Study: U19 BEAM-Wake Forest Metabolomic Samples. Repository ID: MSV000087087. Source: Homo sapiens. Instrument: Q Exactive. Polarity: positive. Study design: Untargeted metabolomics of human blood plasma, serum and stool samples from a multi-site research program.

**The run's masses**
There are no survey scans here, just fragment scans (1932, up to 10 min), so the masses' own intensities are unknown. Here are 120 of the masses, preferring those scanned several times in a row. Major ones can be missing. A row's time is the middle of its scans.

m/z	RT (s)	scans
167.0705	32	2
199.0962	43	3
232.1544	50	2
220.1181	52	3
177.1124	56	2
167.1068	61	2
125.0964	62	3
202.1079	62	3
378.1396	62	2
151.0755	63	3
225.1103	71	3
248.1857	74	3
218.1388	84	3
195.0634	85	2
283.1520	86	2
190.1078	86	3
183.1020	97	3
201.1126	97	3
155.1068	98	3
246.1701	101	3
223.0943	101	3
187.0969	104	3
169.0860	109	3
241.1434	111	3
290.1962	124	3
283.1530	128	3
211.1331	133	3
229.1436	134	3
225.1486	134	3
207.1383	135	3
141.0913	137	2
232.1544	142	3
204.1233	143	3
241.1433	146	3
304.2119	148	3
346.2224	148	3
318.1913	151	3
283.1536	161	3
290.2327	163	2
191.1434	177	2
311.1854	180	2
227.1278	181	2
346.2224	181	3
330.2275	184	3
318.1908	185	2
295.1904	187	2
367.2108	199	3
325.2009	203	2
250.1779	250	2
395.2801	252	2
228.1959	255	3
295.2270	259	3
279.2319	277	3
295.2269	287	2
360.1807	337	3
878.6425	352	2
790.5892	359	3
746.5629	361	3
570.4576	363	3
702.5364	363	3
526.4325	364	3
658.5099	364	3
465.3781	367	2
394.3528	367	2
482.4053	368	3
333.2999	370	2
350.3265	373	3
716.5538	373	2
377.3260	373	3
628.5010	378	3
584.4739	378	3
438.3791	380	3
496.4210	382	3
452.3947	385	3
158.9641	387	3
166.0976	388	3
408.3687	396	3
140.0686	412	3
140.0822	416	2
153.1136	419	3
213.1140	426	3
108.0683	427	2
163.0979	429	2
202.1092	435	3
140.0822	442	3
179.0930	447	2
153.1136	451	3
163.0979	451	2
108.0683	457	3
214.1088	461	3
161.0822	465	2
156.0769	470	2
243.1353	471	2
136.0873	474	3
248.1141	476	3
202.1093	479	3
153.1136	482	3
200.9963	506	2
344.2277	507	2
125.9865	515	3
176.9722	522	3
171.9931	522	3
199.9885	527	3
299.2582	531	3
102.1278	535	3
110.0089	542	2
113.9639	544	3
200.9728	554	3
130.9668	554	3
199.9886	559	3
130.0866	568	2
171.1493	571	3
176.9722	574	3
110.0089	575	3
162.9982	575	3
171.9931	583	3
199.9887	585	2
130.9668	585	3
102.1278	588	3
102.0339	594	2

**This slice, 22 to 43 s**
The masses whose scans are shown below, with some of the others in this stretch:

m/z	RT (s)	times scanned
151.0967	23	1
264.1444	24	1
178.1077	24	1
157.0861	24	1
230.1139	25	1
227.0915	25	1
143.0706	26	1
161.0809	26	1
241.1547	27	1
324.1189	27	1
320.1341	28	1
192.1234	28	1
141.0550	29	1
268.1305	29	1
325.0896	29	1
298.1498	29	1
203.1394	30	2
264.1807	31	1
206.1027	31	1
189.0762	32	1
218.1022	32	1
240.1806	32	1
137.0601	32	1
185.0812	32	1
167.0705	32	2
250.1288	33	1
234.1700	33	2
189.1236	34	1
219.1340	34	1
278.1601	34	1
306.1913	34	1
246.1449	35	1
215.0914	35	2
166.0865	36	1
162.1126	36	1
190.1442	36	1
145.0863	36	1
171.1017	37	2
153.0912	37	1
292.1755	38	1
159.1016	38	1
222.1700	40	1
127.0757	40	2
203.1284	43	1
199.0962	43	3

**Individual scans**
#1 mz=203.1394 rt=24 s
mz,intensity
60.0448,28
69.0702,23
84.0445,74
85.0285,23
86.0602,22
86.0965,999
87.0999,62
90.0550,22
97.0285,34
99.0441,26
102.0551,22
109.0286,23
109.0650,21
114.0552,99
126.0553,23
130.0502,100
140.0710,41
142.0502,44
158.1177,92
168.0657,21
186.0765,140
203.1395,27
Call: Ion C9H19N2O3+, likely [M+H]+ of C9H18N2O3; structure open. (p = 0.94).
Ranked candidates for C9H18N2O3 [M+H]+: Leu-ala, CC(C)CC(N)C(=O)NC(C)C(=O)O: 0.21 | H-ile-ala-oh, CCC(C)C(N)C(=O)NC(C)C(=O)O: 0.06 | not listed: 0.73
Annotated peaks: 84.0445 C4H6NO+ | 86.0965 C5H12N+ | 114.0552 C5H8NO2+ (C4H11NO lost) | 130.0502 C5H8NO3+ (C4H11N lost) | 140.0710 C7H10NO2+ | 158.1177 C8H16NO2+ (CH3NO lost) | 203.1395 C9H19N2O3+ (precursor)

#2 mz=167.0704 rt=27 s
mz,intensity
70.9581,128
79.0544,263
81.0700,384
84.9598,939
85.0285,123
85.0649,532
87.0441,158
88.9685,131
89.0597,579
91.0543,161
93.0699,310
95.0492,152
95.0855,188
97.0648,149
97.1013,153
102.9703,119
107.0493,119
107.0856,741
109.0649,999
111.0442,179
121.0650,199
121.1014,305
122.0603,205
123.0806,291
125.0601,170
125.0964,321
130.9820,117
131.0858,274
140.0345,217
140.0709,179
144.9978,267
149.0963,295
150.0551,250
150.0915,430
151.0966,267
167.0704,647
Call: Ion C9H11O3+, likely [M+H]+ of C9H10O3; structure open. (p = 0.90).
Annotated peaks: 79.0544 C6H7+ (C3H4O3 lost) | 81.0700 C6H9+ (C3H2O3 lost) | 85.0285 C4H5O2+ (C5H6O lost) | 85.0649 C5H9O+ (C4H2O2 lost) | 87.0441 C4H7O2+ (C5H4O lost) | 91.0543 C7H7+ (C2H4O3 lost) | 93.0699 C7H9+ (C2H2O3 lost) | 95.0492 C6H7O+ (C3H4O2 lost) | 95.0855 C7H11+ (C2O3 lost) | 97.0648 C6H9O+ (C3H2O2 lost) | 107.0493 C7H7O+ (C2H4O2 lost) | 109.0649 C7H9O+ (C2H2O2 lost) | 111.0442 C6H7O2+ (C3H4O lost) | 121.0650 C8H9O+ (CH2O2 lost) | 125.0601 C7H9O2+ (C2H2O lost) | 167.0704 C9H11O3+ (precursor)

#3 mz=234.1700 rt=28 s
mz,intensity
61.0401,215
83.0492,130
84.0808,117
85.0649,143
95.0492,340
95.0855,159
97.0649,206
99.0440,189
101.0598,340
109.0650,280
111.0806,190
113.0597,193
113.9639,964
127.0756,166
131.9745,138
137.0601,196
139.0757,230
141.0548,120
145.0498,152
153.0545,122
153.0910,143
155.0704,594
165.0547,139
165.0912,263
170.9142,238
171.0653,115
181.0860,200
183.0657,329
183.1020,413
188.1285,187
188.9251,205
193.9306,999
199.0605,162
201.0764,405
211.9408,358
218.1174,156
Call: Ion formula probably C11H24NO4+. A better scan would help confirm this. Much of the strong signal is not assigned to this ion.

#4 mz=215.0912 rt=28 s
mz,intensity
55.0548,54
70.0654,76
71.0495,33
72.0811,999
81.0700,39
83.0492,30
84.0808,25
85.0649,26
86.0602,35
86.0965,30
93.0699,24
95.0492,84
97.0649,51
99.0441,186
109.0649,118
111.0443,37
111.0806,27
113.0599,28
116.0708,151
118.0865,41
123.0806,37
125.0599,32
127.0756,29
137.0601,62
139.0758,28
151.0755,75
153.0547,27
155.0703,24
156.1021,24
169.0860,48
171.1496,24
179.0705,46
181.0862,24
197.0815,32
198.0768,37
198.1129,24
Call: Ion C10H15O5+, likely [M+H]+ of C10H14O5; structure open. Much of the strong signal is not assigned to this ion.

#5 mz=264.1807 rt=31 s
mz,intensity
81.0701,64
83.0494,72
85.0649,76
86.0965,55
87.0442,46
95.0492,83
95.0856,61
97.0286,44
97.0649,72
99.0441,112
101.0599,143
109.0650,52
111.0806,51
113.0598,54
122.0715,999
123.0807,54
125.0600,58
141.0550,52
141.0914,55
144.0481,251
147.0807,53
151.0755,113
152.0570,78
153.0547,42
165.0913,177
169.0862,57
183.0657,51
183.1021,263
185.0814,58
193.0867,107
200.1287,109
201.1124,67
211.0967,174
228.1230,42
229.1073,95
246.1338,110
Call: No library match. Formula: undetermined. Fragments with one fitting formula: 122.0715 C6H8N3+, 101.0599 C5H9O2+, 86.0965 C5H12N+, 85.0649 C5H9O+.

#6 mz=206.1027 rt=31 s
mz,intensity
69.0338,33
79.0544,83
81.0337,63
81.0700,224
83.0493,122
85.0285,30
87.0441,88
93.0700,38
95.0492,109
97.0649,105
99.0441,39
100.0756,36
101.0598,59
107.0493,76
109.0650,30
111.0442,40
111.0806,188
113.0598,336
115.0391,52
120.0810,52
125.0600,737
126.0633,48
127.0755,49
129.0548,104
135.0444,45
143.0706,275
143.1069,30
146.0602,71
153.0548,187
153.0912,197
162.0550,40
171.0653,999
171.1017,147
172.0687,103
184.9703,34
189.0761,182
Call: Ion C8H16NO5+, likely [M+NH4]+ of C8H12O5; structure open. (p = 0.97).
Annotated peaks: 79.0544 C6H7+ | 81.0337 C5H5O+ | 81.0700 C6H9+ | 83.0493 C5H7O+ | 87.0441 C4H7O2+ | 95.0492 C6H7O+ | 97.0649 C6H9O+ | 101.0598 C5H9O2+ | 107.0493 C7H7O+ | 111.0442 C6H7O2+ | 111.0806 C7H11O+ (CH5NO4 lost) | 113.0598 C6H9O2+ (C2H7NO3 lost) | 115.0391 C5H7O3+ (C3H9NO2 lost) | 125.0600 C7H9O2+ | 127.0755 C7H11O2+ (CH5NO3 lost) | 129.0548 C6H9O3+ (C2H7NO2 lost) | 135.0444 C8H7O2+ | 143.0706 C7H11O3+ (CH5NO2 lost) | 153.0548 C8H9O3+ (2 H2O + NH3 lost) | 171.0653 C8H11O4+ (H2O + NH3 lost) | 189.0761 C8H13O5+ (NH3 lost)

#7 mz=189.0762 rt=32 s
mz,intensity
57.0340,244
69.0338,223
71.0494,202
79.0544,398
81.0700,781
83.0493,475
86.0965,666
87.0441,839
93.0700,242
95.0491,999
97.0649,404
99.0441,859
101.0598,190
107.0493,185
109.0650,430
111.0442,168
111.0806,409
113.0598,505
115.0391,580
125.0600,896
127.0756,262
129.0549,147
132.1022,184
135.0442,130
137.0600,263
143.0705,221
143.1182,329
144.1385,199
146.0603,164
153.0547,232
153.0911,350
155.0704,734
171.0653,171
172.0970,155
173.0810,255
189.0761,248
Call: Appears at about the same time as scan 6, and together they fit one molecule, C8H12O5, as [M+NH4]+ there and [M+H]+ here. Without that clue: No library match. Formula: undetermined. Mass differences fit 2 H2O to 153.0547, CH2O2 to 143.0705, CH2O2 + H2O to 125.0600, C5H8O4 to 57.0340. Fragments with one fitting formula: 173.0810 C8H13O4+, 171.0653 C8H11O4+, 155.0704 C8H11O3+, 143.0705 C7H11O3+, 137.0600 C8H9O2+, 129.0549 C6H9O3+, 127.0756 C7H11O2+, 125.0600 C7H9O2+, 115.0391 C5H7O3+, 113.0598 C6H9O2+, 111.0806 C7H11O+, 111.0442 C6H7O2+, 109.0650 C7H9O+, 101.0598 C5H9O2+, 99.0441 C5H7O2+, 97.0649 C6H9O+, 95.0491 C6H7O+, 87.0441 C4H7O2+, 83.0493 C5H7O+, 81.0700 C6H9+, 79.0544 C6H7+, 71.0494 C4H7O+, 69.0338 C4H5O+, 57.0340 C3H5O+.

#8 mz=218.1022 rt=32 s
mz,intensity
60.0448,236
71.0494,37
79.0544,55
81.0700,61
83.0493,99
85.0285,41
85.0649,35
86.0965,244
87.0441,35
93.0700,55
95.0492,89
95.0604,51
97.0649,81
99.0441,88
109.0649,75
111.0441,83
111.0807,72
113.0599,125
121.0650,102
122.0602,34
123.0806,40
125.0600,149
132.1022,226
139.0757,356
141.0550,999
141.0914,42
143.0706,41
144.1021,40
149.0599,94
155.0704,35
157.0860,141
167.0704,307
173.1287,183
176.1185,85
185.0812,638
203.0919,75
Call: Ion formula probably C9H16NO5+. (p = 0.84).
Ranked candidates for C9H12O5 [M+NH4]+: [(E)-1-acetyloxy-3-methyl-4-oxobut-2-enyl] acetate, CC(=O)OC(C=C(C)C=O)OC(C)=O: 0.10 | (2-acetyl-2,3-dimethyl-4-oxooxetan-3-yl) acetate, CC(=O)OC1(C)C(=O)OC1(C)C(C)=O: 0.05 | [(Z)-3-acetyloxy-4-oxopent-2-enyl] acetate, CC(=O)OCC=C(OC(C)=O)C(C)=O: 0.04 | not listed: 0.81
Annotated peaks: 60.0448 C2H6NO+ | 79.0544 C6H7+ | 81.0700 C6H9+ | 83.0493 C5H7O+ | 85.0285 C4H5O2+ | 86.0965 C5H12N+ | 93.0700 C7H9+ | 95.0492 C6H7O+ | 97.0649 C6H9O+ | 99.0441 C5H7O2+ | 109.0649 C7H9O+ | 111.0441 C6H7O2+ | 111.0807 C7H11O+ | 113.0599 C6H9O2+ | 121.0650 C8H9O+ | 125.0600 C7H9O2+ (C2H7NO3 lost) | 132.1022 C6H14NO2+ (C3H2O3 lost) | 139.0757 C8H11O2+ (CH5NO3 lost) | 141.0550 C7H9O3+ (C2H7NO2 lost) | 141.0914 C8H13O2+ (CH3NO3 lost) | 143.0706 C7H11O3+ (C2H5NO2 lost) | 157.0860 C8H13O3+ (CH3NO2 lost)

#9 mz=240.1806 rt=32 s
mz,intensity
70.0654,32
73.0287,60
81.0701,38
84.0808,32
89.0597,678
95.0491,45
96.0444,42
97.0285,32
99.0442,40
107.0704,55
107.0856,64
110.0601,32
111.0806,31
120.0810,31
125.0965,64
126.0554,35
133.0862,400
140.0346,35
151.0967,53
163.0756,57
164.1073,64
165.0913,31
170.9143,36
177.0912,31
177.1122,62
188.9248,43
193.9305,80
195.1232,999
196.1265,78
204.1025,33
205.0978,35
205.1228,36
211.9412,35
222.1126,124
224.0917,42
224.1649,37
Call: Tentatively 3,6,9,12-Tetraoxatetradecan-1-ol, CCOCCOCCOCCOCCO (C10H22O5, [M+NH4]+). (p = 0.69). Likely class: Organooxygen compounds.
Ranked candidates for C10H22O5 [M+NH4]+: 3,6,9,12-Tetraoxatetradecan-1-ol, CCOCCOCCOCCOCCO: 0.69 | not listed: 0.31
Annotated peaks: 73.0287 C3H5O2+ | 89.0597 C4H9O2+ | 95.0491 C6H7O+ | 107.0704 C4H11O3+ | 107.0856 C8H11+ | 125.0965 C8H13O+ | 151.0967 C6H15O4+ (C4H11NO lost) | 177.1122 C8H17O4+ | 195.1232 C8H19O5+ (C2H7N lost)

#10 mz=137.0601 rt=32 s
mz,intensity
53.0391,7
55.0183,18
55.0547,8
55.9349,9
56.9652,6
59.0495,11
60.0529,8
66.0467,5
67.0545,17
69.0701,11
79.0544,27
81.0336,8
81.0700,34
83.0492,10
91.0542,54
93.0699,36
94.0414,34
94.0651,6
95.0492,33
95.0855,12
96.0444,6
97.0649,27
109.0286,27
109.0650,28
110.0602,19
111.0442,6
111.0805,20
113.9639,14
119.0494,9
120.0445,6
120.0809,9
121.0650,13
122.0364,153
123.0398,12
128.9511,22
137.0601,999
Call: The ion is C8H9O2+. (p = 0.98).
Annotated peaks: 53.0391 C4H5+ (C4H4O2 lost) | 55.0183 C3H3O+ (C5H6O lost) | 55.0547 C4H7+ (C4H2O2 lost) | 67.0545 C5H7+ (C3H2O2 lost) | 79.0544 C6H7+ (C2H2O2 lost) | 81.0336 C5H5O+ (C3H4O lost) | 81.0700 C6H9+ (C2O2 lost) | 83.0492 C5H7O+ (C3H2O lost) | 91.0542 C7H7+ (CH2O2 lost) | 93.0699 C7H9+ (CO2 lost) | 94.0414 C6H6O+• | 95.0492 C6H7O+ (C2H2O lost) | 109.0286 C6H5O2+ (C2H4 lost) | 109.0650 C7H9O+ (CO lost) | 111.0442 C6H7O2+ (C2H2 lost) | 119.0494 C8H7O+ (H2O lost) | 122.0364 C7H6O2+• | 137.0601 C8H9O2+ (precursor)

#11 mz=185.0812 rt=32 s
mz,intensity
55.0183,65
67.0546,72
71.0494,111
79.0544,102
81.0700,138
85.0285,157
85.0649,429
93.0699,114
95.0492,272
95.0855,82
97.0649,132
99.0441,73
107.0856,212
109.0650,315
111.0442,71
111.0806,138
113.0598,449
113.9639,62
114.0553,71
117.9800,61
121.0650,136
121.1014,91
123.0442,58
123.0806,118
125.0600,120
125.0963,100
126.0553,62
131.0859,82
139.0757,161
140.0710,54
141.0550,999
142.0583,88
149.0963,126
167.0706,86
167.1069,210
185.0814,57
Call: The ion is C9H13O4+. (p = 0.99).
Annotated peaks: 55.0183 C3H3O+ | 67.0546 C5H7+ | 71.0494 C4H7O+ | 79.0544 C6H7+ | 81.0700 C6H9+ | 85.0285 C4H5O2+ | 85.0649 C5H9O+ | 93.0699 C7H9+ (C2H4O4 lost) | 95.0492 C6H7O+ (C3H6O3 lost) | 95.0855 C7H11+ (C2H2O4 lost) | 97.0649 C6H9O+ (C3H4O3 lost) | 99.0441 C5H7O2+ (C4H6O2 lost) | 107.0856 C8H11+ (CH2O4 lost) | 109.0650 C7H9O+ (C2H4O3 lost) | 111.0442 C6H7O2+ (C3H6O2 lost) | 111.0806 C7H11O+ (C2H2O3 lost) | 113.0598 C6H9O2+ (C3H4O2 lost) | 121.0650 C8H9O+ (CH2O2 + H2O lost) | 123.0442 C7H7O2+ (C2H6O2 lost) | 125.0600 C7H9O2+ (C2H4O2 lost) | 139.0757 C8H11O2+ (CH2O2 lost) | 141.0550 C7H9O3+ (C2H4O lost) | 167.0706 C9H11O3+ (H2O lost) | 185.0814 C9H13O4+ (precursor)

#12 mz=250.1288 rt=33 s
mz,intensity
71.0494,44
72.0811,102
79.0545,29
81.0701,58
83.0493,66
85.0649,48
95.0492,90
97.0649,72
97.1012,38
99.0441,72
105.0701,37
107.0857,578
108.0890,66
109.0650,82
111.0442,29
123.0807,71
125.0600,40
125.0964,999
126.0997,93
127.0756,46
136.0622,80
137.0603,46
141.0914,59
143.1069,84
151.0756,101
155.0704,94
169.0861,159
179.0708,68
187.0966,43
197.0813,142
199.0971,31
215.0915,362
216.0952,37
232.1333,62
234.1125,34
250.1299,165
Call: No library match. Formula candidates: C10H20NO6+, score 0.83. The first would be C10H19NO6 as [M+H]+. If C10H20NO6+: fragments: 215.0915 C10H15O5+, 197.0813 C10H13O4+, 187.0966 C9H15O4+, 179.0708 C10H11O3+, 169.0861 C9H13O3+, 155.0704 C8H11O3+, 151.0756 C9H11O2+, 143.1069 C8H15O2+, 141.0914 C8H13O2+, 137.0603 C8H9O2+, 127.0756 C7H11O2+, 125.0964 C8H13O+, 109.0650 C7H9O+, 107.0857 C8H11+, 99.0441 C5H7O2+, 97.0649 C6H9O+, 95.0492 C6H7O+, 85.0649 C5H9O+, 83.0493 C5H7O+, 81.0701 C6H9+, 72.0811 C4H10N+, 71.0494 C4H7O+. Mass differences fit H2O + NH3 to 215.0915.

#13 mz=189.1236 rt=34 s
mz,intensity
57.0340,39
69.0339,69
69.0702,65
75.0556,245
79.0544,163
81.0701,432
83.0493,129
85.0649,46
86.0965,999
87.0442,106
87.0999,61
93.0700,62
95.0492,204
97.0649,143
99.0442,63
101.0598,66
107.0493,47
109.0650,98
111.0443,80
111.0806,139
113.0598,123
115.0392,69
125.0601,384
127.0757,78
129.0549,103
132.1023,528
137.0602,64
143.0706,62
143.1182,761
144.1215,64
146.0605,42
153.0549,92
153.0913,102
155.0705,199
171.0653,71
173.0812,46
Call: Ion C8H17N2O3+, likely [M+H]+ of C8H16N2O3; structure open. (p = 0.99).
Ranked candidates for C8H16N2O3 [M+H]+: Gly-Ile, CCC(C)C(NC(=O)CN)C(=O)O: 0.44 | Gly-Leu, CC(C)CC(NC(=O)CN)C(=O)O: 0.11 | not listed: 0.45
Annotated peaks: 69.0339 C4H5O+ | 69.0702 C5H9+ | 75.0556 C2H7N2O+ | 79.0544 C6H7+ | 81.0701 C6H9+ | 83.0493 C5H7O+ | 85.0649 C5H9O+ | 86.0965 C5H12N+ | 87.0442 C4H7O2+ | 93.0700 C7H9+ | 95.0492 C6H7O+ | 97.0649 C6H9O+ (C2H8N2O2 lost) | 99.0442 C5H7O2+ (C3H10N2O lost) | 101.0598 C5H9O2+ (C3H8N2O lost) | 107.0493 C7H7O+ | 109.0650 C7H9O+ | 111.0443 C6H7O2+ | 111.0806 C7H11O+ (CH6N2O2 lost) | 113.0598 C6H9O2+ (C2H8N2O lost) | 115.0392 C5H7O3+ (C3H10N2 lost) | 125.0601 C7H9O2+ | 127.0757 C7H11O2+ (CH6N2O lost) | 129.0549 C6H9O3+ (C2H8N2 lost) | 132.1023 C6H14NO2+ (C2H3NO lost) | 143.0706 C7H11O3+ (CH6N2 lost) | 143.1182 C7H15N2O+ (CH2O2 lost)

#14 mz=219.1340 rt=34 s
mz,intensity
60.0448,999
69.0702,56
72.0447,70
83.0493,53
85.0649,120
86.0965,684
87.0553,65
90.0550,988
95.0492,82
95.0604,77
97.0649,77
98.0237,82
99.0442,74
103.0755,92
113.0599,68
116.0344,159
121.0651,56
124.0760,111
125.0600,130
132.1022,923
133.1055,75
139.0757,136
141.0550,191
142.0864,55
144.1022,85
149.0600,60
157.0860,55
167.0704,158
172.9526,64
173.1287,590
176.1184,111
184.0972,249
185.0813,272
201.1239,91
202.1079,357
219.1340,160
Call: [M+H]+ of C9H18N2O4; a weak lead is Serylleucine, CC(C)CC(NC(=O)C(N)CO)C(=O)O or something close to it. (p = 0.62). Likely class: Carboxylic acids and derivatives.
Ranked candidates for C9H18N2O4 [M+H]+: Serylleucine, CC(C)CC(NC(=O)C(N)CO)C(=O)O: 0.19 | Ser-Ile, CCC(C)C(NC(=O)C(N)CO)C(=O)O: 0.19 | not listed: 0.62
Annotated peaks: 60.0448 C2H6NO+ | 69.0702 C5H9+ | 72.0447 C3H6NO+ | 83.0493 C5H7O+ | 85.0649 C5H9O+ | 86.0965 C5H12N+ | 87.0553 C3H7N2O+ | 90.0550 C3H8NO2+ | 95.0492 C6H7O+ | 95.0604 C5H7N2+ | 97.0649 C6H9O+ | 98.0237 C4H4NO2+ | 99.0442 C5H7O2+ | 103.0755 C5H11O2+ | 113.0599 C6H9O2+ | 116.0344 C4H6NO3+ | 121.0651 C8H9O+ | 124.0760 C7H10NO+ | 125.0600 C7H9O2+ | 132.1022 C6H14NO2+ (C3H5NO2 lost) | 139.0757 C8H11O2+ | 141.0550 C7H9O3+ | 142.0864 C7H12NO2+ (C2H7NO2 lost) | 144.1022 C7H14NO2+ (C2H5NO2 lost) | 157.0860 C8H13O3+ (CH6N2O lost) | 173.1287 C8H17N2O2+ (CH2O2 lost) | 184.0972 C9H14NO3+ (H2O + NH3 lost) | 201.1239 C9H17N2O3+ (H2O lost) | 202.1079 C9H16NO4+ (NH3 lost) | 219.1340 C9H19N2O4+ (precursor)

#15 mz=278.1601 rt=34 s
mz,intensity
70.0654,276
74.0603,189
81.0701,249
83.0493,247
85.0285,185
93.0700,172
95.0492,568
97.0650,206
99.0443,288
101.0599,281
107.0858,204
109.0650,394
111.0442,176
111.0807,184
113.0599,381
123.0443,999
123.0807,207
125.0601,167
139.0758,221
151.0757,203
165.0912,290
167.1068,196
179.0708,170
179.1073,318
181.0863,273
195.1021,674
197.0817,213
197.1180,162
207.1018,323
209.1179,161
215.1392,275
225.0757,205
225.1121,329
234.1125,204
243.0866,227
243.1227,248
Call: Ion formula probably C12H24NO6+. (p = 0.60).
Annotated peaks: 70.0654 C4H8N+ | 74.0603 C3H8NO+ | 81.0701 C6H9+ | 83.0493 C5H7O+ | 85.0285 C4H5O2+ | 93.0700 C7H9+ | 95.0492 C6H7O+ | 97.0650 C6H9O+ | 99.0443 C5H7O2+ | 101.0599 C5H9O2+ | 107.0858 C8H11+ | 109.0650 C7H9O+ | 111.0442 C6H7O2+ | 111.0807 C7H11O+ | 113.0599 C6H9O2+ | 123.0443 C7H7O2+ | 125.0601 C7H9O2+ | 139.0758 C8H11O2+ | 151.0757 C9H11O2+ | 165.0912 C10H13O2+ | 167.1068 C10H15O2+ | 179.0708 C10H11O3+ | 179.1073 C11H15O2+ | 181.0863 C10H13O3+ | 195.1021 C11H15O3+ | 197.0817 C10H13O4+ | 197.1180 C11H17O3+ | 207.1018 C12H15O3+ | 225.1121 C12H17O4+ (2 H2O + NH3 lost) | 243.1227 C12H19O5+ (H2O + NH3 lost)

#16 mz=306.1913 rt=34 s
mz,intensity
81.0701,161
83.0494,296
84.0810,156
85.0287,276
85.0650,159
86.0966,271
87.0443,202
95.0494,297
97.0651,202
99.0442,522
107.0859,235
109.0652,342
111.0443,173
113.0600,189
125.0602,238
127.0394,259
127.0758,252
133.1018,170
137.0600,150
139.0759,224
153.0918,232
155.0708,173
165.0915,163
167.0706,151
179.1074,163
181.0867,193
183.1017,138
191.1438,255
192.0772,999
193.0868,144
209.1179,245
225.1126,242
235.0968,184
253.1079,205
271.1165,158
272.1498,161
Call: Ion formula probably C14H28NO6+. (p = 0.58).
Annotated peaks: 81.0701 C6H9+ | 83.0494 C5H7O+ | 84.0810 C5H10N+ | 85.0287 C4H5O2+ | 85.0650 C5H9O+ | 86.0966 C5H12N+ | 87.0443 C4H7O2+ | 95.0494 C6H7O+ | 97.0651 C6H9O+ | 99.0442 C5H7O2+ | 107.0859 C8H11+ | 109.0652 C7H9O+ | 111.0443 C6H7O2+ | 113.0600 C6H9O2+ | 125.0602 C7H9O2+ | 127.0394 C6H7O3+ | 127.0758 C7H11O2+ | 133.1018 C10H13+ | 137.0600 C8H9O2+ | 139.0759 C8H11O2+ | 153.0918 C9H13O2+ | 155.0708 C8H11O3+ | 165.0915 C10H13O2+ | 167.0706 C9H11O3+ | 179.1074 C11H15O2+ | 191.1438 C13H19O+ | 193.0868 C11H13O3+ | 209.1179 C12H17O3+ | 225.1126 C12H17O4+ | 272.1498 C13H22NO5+

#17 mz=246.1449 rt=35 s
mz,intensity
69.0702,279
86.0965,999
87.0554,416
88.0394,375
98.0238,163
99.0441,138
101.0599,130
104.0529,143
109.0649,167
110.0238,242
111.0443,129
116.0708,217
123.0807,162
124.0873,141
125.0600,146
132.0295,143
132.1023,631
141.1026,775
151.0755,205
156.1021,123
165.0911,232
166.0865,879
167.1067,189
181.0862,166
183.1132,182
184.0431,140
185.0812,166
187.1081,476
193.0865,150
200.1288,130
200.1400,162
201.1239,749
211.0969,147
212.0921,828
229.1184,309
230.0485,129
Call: Ion C10H20N3O4+, likely [M+H]+ of C10H19N3O4; structure open. (p = 0.99).
Annotated peaks: 69.0702 C5H9+ | 86.0965 C5H12N+ | 87.0554 C3H7N2O+ | 88.0394 C3H6NO2+ | 98.0238 C4H4NO2+ | 99.0441 C5H7O2+ | 101.0599 C5H9O2+ | 109.0649 C7H9O+ | 110.0238 C5H4NO2+ | 111.0443 C6H7O2+ | 116.0708 C5H10NO2+ | 124.0873 C6H10N3+ | 125.0600 C7H9O2+ | 132.0295 C4H6NO4+ | 132.1023 C6H14NO2+ | 141.1026 C7H13N2O+ | 151.0755 C9H11O2+ | 156.1021 C8H14NO2+ (C2H6N2O2 lost) | 166.0865 C9H12NO2+ | 183.1132 C9H15N2O2+ (CH5NO2 lost) | 185.0812 C9H13O4+ (CH7N3 lost) | 187.1081 C8H15N2O3+ (C2H5NO lost) | 200.1400 C9H18N3O2+ (CH2O2 lost) | 201.1239 C9H17N2O3+ (CH3NO lost) | 229.1184 C10H17N2O4+ (NH3 lost)

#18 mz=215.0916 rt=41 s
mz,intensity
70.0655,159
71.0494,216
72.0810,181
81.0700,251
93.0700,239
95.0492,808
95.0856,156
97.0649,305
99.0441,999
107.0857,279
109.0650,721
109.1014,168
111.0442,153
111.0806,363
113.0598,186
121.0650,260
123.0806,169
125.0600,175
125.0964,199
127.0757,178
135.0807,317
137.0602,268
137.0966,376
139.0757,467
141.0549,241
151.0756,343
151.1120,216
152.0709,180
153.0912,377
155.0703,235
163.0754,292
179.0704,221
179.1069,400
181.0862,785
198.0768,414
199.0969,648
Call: The ion is best explained as C10H15O5+.
Annotated peaks: 71.0494 C4H7O+ | 81.0700 C6H9+ | 93.0700 C7H9+ | 95.0492 C6H7O+ | 95.0856 C7H11+ | 97.0649 C6H9O+ | 99.0441 C5H7O2+ | 107.0857 C8H11+ | 109.0650 C7H9O+ | 109.1014 C8H13+ | 111.0442 C6H7O2+ | 111.0806 C7H11O+ | 113.0598 C6H9O2+ | 121.0650 C8H9O+ (C2H6O4 lost) | 125.0600 C7H9O2+ (C3H6O3 lost) | 125.0964 C8H13O+ (C2H2O4 lost) | 127.0757 C7H11O2+ (C3H4O3 lost) | 135.0807 C9H11O+ (CH4O4 lost) | 137.0602 C8H9O2+ (C2H6O3 lost) | 137.0966 C9H13O+ (CH2O4 lost) | 139.0757 C8H11O2+ (C2H4O3 lost) | 141.0549 C7H9O3+ (C3H6O2 lost) | 151.0756 C9H11O2+ (CH2O2 + H2O lost) | 153.0912 C9H13O2+ (CH2O3 lost) | 155.0703 C8H11O3+ (C2H4O2 lost) | 179.0704 C10H11O3+ (2 H2O lost)

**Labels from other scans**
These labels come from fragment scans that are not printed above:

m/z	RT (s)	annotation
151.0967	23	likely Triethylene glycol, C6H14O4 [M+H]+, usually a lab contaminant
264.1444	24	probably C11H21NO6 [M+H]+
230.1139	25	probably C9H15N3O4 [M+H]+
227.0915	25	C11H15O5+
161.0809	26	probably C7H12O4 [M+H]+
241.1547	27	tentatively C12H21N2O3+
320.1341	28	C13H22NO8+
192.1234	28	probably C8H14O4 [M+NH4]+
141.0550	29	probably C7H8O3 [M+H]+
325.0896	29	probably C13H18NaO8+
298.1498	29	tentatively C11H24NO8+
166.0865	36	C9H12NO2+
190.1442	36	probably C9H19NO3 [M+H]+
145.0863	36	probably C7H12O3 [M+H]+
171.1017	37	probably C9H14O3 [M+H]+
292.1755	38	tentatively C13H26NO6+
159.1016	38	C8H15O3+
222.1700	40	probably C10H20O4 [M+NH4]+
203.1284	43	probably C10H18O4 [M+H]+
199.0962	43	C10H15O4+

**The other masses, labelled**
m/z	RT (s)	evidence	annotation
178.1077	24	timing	probably [M+NH4]+ of the molecule that gives 161.0809 (C7H12O4)
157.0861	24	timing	probably [M+H-H2O]+ of the molecule that gives 192.1234 (C8H14O4)
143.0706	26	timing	probably [M+H-H2O]+ of the molecule that gives 161.0809 (C7H12O4)
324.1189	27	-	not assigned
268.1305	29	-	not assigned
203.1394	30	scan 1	probably C9H18N2O3 [M+H]+
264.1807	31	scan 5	not assigned
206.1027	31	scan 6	probably C8H12O5 [M+NH4]+
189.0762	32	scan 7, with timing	probably [M+H]+ of the molecule that gives 206.1027 (C8H12O5)
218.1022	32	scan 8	tentatively C9H16NO5+
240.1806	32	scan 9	tentatively 3,6,9,12-Tetraoxatetradecan-1-ol, C10H22O5 [M+NH4]+, usually a lab contaminant
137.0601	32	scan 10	C8H9O2+
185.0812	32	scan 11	C9H13O4+
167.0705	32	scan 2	probably C9H10O3 [M+H]+
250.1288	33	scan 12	not assigned
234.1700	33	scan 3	tentatively C11H24NO4+ (the spectrum may be mixed)
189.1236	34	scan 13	probably C8H16N2O3 [M+H]+
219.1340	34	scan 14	tentatively Serylleucine or an isomer, C9H18N2O4 [M+H]+
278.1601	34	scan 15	tentatively C12H24NO6+
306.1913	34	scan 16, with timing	probably [2M+NH4]+ of the molecule that gives 145.0863 (C7H12O3)
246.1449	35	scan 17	probably C10H19N3O4 [M+H]+
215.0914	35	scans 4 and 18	probably C10H14O5 [M+H]+ (the spectrum may be mixed)
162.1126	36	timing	probably [M+NH4]+ of the molecule that gives 145.0863 (C7H12O3)
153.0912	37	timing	probably [M+H-H2O]+ of the molecule that gives 171.1017 (C9H14O3)
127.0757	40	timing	probably [M+H-H2O]+ of the molecule that gives 145.0863 (C7H12O3)

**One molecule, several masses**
- At 26 s, 3 masses probably come from one molecule, C7H12O4: 161.0809 [M+H]+, 178.1077 [M+NH4]+ and 143.0706 [M+H-H2O]+.
- At 28 s, 2 masses probably come from one molecule, C8H14O4: 192.1234 [M+NH4]+ and 157.0861 [M+H-H2O]+.
- At 31 s, 2 masses probably come from one molecule, C8H12O5: 206.1027 [M+NH4]+ and 189.0762 [M+H]+.
- At 36 s, 4 masses probably come from one molecule, C7H12O3: 145.0863 [M+H]+, 162.1126 [M+NH4]+, 127.0757 [M+H-H2O]+ and 306.1913 [2M+NH4]+.
- At 37 s, 2 masses probably come from one molecule, C9H14O3: 171.1017 [M+H]+ and 153.0912 [M+H-H2O]+.